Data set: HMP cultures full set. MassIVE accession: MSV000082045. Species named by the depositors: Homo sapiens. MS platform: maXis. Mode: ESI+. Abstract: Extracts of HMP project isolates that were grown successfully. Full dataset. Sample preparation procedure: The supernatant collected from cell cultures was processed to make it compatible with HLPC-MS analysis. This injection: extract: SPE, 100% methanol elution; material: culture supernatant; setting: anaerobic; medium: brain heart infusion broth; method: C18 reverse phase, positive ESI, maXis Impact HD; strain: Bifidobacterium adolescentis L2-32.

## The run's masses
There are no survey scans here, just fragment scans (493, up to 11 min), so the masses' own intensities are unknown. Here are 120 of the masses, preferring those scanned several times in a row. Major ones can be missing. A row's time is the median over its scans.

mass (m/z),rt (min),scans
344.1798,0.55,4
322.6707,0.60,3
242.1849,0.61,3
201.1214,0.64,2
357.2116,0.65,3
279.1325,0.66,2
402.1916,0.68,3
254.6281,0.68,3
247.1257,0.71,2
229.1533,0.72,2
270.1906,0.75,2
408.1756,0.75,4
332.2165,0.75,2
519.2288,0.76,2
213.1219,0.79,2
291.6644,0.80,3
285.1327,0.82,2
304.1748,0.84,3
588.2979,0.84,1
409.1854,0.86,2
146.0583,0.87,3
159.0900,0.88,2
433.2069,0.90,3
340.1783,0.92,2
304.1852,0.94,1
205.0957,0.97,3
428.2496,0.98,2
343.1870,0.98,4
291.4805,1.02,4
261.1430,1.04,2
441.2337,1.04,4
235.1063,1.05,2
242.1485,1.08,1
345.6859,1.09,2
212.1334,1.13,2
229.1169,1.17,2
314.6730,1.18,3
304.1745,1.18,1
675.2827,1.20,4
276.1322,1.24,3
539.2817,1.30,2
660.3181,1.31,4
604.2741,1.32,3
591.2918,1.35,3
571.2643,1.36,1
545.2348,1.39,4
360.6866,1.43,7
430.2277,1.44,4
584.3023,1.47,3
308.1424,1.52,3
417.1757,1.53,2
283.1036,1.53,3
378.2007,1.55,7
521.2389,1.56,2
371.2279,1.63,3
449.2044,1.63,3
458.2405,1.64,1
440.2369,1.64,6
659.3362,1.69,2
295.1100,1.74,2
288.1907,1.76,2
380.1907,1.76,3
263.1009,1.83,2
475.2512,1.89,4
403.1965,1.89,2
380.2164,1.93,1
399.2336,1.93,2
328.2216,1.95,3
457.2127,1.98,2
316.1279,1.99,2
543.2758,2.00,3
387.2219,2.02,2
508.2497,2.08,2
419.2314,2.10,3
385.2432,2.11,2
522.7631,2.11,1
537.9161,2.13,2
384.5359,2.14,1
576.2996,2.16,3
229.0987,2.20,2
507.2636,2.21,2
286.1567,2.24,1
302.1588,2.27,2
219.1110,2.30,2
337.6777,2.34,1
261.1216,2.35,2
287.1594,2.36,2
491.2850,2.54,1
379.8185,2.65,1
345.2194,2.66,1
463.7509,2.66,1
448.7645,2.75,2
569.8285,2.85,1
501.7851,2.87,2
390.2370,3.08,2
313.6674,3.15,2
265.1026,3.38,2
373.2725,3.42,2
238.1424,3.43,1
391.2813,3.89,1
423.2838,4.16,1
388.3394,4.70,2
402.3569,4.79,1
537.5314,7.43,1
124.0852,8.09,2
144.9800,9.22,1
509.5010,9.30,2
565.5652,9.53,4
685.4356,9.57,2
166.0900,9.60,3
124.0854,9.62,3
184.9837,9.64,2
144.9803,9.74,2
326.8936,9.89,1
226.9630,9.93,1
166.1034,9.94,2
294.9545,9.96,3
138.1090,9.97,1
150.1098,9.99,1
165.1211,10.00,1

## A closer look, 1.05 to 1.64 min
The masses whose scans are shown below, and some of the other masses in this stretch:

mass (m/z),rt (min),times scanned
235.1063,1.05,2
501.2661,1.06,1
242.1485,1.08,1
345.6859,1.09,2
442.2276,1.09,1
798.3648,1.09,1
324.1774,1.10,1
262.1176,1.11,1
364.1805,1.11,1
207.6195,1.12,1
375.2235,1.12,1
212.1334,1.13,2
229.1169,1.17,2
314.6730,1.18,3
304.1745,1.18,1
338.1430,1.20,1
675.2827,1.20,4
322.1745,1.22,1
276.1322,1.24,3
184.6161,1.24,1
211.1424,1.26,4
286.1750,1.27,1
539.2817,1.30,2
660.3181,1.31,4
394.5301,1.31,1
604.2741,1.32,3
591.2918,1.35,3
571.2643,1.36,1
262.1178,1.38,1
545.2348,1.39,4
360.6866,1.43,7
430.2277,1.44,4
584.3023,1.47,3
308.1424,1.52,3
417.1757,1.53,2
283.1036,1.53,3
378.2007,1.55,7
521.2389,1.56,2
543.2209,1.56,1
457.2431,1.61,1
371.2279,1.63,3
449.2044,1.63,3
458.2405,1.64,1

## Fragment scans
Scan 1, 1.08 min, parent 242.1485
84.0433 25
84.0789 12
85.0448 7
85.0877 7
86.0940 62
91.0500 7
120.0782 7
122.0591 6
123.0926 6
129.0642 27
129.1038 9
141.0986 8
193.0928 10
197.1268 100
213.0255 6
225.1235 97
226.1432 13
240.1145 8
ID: Mass differences fit CH3NO to 197.1268. C11H20N3O3+; most likely C11H19N3O3 as [M+H]+. No structure assigned. A better scan would help confirm this.

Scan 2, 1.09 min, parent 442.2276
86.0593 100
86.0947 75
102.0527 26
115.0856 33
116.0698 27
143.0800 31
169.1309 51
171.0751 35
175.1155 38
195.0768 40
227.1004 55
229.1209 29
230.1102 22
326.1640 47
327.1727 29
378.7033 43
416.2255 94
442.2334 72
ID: Fragments with one fitting formula: 116.0698 C5H10NO2+, 115.0856 C5H11N2O+, 86.0593 C4H8NO+. No formula scored well. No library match.

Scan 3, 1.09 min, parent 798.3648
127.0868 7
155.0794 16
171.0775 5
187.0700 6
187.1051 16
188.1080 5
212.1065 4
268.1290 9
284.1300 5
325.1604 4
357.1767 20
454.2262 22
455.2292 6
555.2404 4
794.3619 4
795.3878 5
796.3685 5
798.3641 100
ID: C33H52N9O14+; most likely C33H51N9O14 as [M+H]+. No structure assigned. A better scan would help confirm this.

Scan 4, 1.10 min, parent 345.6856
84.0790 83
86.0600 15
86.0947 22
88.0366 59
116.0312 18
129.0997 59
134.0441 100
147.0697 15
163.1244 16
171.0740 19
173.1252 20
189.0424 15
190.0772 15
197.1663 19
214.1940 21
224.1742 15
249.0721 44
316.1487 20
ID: Fragments with one fitting formula: 86.0600 C4H8NO+. No formula scored well. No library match.

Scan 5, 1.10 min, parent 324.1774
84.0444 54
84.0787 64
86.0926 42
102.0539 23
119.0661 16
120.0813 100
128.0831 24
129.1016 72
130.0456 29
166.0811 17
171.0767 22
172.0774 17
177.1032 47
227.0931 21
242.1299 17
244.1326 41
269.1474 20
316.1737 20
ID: Fragments with one fitting formula: 120.0813 C8H10N+, 102.0539 C4H8NO2+, 84.0444 C4H6NO+. No formula scored well. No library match.

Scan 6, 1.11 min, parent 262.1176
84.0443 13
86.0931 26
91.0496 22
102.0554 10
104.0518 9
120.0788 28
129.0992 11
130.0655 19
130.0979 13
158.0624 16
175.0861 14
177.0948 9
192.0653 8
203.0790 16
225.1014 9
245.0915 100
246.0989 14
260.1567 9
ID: Mass differences fit NH3 to 245.0915. Ion formula probably C13H16N3O3+.

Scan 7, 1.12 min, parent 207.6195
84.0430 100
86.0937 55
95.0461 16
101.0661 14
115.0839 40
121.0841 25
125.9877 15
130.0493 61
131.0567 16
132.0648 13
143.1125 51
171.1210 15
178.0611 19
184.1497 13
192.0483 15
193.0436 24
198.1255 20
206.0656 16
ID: No formula scored well. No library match.

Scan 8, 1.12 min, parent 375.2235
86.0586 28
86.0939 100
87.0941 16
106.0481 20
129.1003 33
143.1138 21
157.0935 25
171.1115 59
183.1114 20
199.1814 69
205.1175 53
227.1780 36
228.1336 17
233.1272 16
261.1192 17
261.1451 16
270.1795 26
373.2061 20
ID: C16H31N4O6+; most likely C16H30N4O6 as [M+H]+. No structure assigned. Likely class: Polypeptides.

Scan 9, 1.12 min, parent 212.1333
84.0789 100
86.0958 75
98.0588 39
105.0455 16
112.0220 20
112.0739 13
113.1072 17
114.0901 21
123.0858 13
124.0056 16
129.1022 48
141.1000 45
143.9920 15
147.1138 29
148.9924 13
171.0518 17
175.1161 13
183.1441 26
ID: No formula scored well. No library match.

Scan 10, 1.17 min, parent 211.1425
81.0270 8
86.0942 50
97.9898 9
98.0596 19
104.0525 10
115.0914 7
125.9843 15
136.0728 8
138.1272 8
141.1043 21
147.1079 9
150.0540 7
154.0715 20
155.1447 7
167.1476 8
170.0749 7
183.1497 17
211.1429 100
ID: The ion is C11H19N2O2+. A better scan would help confirm this.

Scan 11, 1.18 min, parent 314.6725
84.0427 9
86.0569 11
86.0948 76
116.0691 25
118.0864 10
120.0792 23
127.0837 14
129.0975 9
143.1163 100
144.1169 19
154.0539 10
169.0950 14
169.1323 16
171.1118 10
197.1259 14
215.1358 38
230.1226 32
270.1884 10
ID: No formula scored well. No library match.

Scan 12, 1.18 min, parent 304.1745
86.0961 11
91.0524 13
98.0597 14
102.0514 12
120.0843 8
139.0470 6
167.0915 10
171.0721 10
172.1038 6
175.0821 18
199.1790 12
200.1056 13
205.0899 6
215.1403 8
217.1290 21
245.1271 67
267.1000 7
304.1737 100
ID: Tentatively N=C(N)NCCCC1NC(=O)C(Cc2ccccc2)NC1=O or a related isomer (C15H21N5O2, [M+H]+). A better scan would help confirm this.

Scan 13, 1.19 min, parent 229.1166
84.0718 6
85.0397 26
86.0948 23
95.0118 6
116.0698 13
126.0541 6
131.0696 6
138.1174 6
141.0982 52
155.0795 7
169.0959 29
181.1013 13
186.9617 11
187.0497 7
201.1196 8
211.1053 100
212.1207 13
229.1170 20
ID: Mass differences fit H2O to 211.1053, C2H4O2 to 169.0959. The ion is C10H17N2O4+. A better scan would help confirm this.

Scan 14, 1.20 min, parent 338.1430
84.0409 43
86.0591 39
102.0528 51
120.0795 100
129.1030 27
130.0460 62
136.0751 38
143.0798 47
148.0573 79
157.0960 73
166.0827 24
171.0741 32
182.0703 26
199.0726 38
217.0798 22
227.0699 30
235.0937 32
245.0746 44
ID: Fragments with one fitting formula: 129.1030 C6H13N2O+, 86.0591 C4H8NO+. No formula scored well. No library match.

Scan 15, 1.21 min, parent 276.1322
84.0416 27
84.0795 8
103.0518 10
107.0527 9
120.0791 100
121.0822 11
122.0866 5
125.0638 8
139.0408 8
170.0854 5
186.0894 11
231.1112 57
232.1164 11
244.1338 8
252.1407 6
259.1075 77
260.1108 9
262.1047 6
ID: Mass differences fit CH3NO to 231.1112. The ion is C14H18N3O3+. A better scan would help confirm this.

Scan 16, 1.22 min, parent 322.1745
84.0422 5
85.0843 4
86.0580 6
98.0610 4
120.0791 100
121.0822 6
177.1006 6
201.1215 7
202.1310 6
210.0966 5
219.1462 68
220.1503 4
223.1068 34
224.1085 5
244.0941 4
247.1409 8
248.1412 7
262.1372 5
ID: The ion is C16H24N3O4+. A better scan would help confirm this.

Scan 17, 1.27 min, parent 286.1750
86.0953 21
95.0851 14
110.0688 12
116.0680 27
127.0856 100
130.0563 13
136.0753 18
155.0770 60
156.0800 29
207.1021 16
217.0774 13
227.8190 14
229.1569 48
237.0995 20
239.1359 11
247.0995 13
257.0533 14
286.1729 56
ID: The ion is C13H24N3O4+. A better scan would help confirm this.

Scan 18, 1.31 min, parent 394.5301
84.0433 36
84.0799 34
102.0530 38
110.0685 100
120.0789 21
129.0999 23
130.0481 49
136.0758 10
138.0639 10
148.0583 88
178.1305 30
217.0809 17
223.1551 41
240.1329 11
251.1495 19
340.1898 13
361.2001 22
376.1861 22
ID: Fragments with one fitting formula: 84.0799 C5H10N+. No formula scored well. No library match.

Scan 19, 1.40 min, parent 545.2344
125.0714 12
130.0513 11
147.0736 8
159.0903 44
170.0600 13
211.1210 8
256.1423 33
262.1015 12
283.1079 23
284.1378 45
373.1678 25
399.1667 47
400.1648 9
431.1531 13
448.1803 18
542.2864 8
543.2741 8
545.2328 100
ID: Ion formula probably C25H33N6O8+. A better scan would help confirm this.
Chance of each structure for C25H32N6O8 [M+H]+:
  NC(=O)CCC(NC(=O)C(CC(=O)O)NC(=O)C(Cc1c[nH]c2ccccc12)NC(=O)C1CCCN1)C(=O)O (in silico): 8%
  NC(=O)CC(NC(=O)C(CCC(=O)O)NC(=O)C(Cc1c[nH]c2ccccc12)NC(=O)C1CCCN1)C(=O)O (in silico): 3%
  none of these: 89%

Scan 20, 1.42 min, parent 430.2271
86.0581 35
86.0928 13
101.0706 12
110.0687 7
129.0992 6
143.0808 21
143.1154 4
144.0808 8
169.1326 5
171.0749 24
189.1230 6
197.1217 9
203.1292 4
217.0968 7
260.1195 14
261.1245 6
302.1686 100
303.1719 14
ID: C18H32N5O7+; most likely C18H31N5O7 as [M+H]+. No structure assigned. Likely class: Carboxylic acids and derivatives. A better scan would help confirm this.

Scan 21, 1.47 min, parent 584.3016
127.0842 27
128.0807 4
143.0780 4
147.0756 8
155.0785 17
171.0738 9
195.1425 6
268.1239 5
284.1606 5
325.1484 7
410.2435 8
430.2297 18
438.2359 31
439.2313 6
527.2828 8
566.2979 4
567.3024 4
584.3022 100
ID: C25H42N7O9+; most likely C25H41N7O9 as [M+H]+. No structure assigned.

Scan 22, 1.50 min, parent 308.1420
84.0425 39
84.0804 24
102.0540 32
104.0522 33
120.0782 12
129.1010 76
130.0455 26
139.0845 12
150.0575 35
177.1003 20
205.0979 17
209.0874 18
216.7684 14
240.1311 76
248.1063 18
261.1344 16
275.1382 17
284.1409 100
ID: Fragments with one fitting formula: 102.0540 C4H8NO2+, 84.0804 C5H10N+. No formula scored well. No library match.

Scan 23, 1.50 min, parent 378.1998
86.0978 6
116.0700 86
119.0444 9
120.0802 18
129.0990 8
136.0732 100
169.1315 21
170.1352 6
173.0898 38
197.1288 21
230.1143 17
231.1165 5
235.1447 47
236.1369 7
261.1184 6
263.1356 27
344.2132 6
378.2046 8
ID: Tentatively Tyr-Val-Pro, CC(C)C(NC(=O)C(N)Cc1ccc(O)cc1)C(=O)N1CCCC1C(=O)O or a related isomer (C19H27N3O5, [M+H]+). Likely class: Carboxylic acids and derivatives.

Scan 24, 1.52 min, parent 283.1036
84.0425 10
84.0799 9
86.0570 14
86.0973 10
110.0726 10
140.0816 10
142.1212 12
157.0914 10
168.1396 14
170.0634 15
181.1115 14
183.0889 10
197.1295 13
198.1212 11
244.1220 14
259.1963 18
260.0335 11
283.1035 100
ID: Ion formula probably C14H16N2NaO3+. This ion alone may not settle the call.

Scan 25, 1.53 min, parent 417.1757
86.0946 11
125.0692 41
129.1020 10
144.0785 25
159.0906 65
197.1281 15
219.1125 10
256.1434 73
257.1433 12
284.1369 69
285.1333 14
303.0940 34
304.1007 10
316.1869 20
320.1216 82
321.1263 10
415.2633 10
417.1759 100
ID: Mass differences fit C5H8O4 to 285.1333. Likely O=C(O)CC(NC(=O)C(Cc1c[nH]c2ccccc12)NC(=O)C1CCCN1)C(=O)O or a close isomer (C20H24N4O6, [M+H]+).

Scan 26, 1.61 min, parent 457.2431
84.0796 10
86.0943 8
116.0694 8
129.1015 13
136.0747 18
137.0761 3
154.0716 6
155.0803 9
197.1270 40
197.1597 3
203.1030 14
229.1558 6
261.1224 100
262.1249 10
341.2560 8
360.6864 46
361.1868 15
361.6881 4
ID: Tentatively Mabetailiamide, CC(C)C1NC(=O)C2CCCN2C(=O)C(Cc2ccc(O)cc2)NC(=O)C2CCCN2C1=O or a related isomer (C24H32N4O5, [M+H]+). Likely class: Carboxylic acids and derivatives.

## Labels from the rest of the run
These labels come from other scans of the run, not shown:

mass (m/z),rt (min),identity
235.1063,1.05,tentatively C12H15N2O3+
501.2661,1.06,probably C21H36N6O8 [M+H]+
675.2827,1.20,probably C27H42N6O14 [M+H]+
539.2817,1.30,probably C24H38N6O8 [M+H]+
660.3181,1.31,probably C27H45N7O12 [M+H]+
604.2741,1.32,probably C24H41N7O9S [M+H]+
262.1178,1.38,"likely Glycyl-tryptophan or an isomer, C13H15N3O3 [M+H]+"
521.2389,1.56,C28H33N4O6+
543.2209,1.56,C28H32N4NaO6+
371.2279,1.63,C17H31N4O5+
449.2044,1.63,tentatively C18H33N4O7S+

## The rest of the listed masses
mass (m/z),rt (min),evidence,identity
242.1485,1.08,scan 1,probably C11H19N3O3 [M+H]+
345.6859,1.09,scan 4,unknown
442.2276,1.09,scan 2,unknown
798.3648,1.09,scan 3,probably C33H51N9O14 [M+H]+
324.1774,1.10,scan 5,unknown
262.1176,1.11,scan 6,tentatively C13H16N3O3+
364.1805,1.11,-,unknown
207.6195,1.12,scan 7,unknown
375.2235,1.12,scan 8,probably C16H30N4O6 [M+H]+
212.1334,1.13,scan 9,unknown
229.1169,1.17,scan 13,probably C10H17N2O4+
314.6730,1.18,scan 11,unknown
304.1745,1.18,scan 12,"tentatively N=C(N)NCCCC1NC(=O)C(Cc2ccccc2)NC1=O or an isomer, C15H21N5O2 [M+H]+"
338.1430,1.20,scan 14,unknown
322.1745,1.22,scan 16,probably C16H24N3O4+
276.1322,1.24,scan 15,probably C14H18N3O3+
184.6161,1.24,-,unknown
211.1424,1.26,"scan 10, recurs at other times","probably C11H19N2O2+ (perhaps background, or a peak's tail)"
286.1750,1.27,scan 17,probably C13H24N3O4+
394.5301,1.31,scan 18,unknown
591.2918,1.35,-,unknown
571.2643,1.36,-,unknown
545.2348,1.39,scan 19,tentatively C25H33N6O8+
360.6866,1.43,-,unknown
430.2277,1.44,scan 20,probably C18H31N5O7 [M+H]+
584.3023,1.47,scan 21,probably C25H41N7O9 [M+H]+
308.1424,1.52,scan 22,unknown
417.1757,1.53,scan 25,"likely O=C(O)CC(NC(=O)C(Cc1c[nH]c2ccccc12)NC(=O)C1CCCN1)C(=O)O or an isomer, C20H24N4O6 [M+H]+"
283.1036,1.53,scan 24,tentatively C14H16N2NaO3+
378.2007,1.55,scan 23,"tentatively Tyr-Val-Pro or an isomer, C19H27N3O5 [M+H]+"
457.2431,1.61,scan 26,"tentatively Mabetailiamide or an isomer, C24H32N4O5 [M+H]+"
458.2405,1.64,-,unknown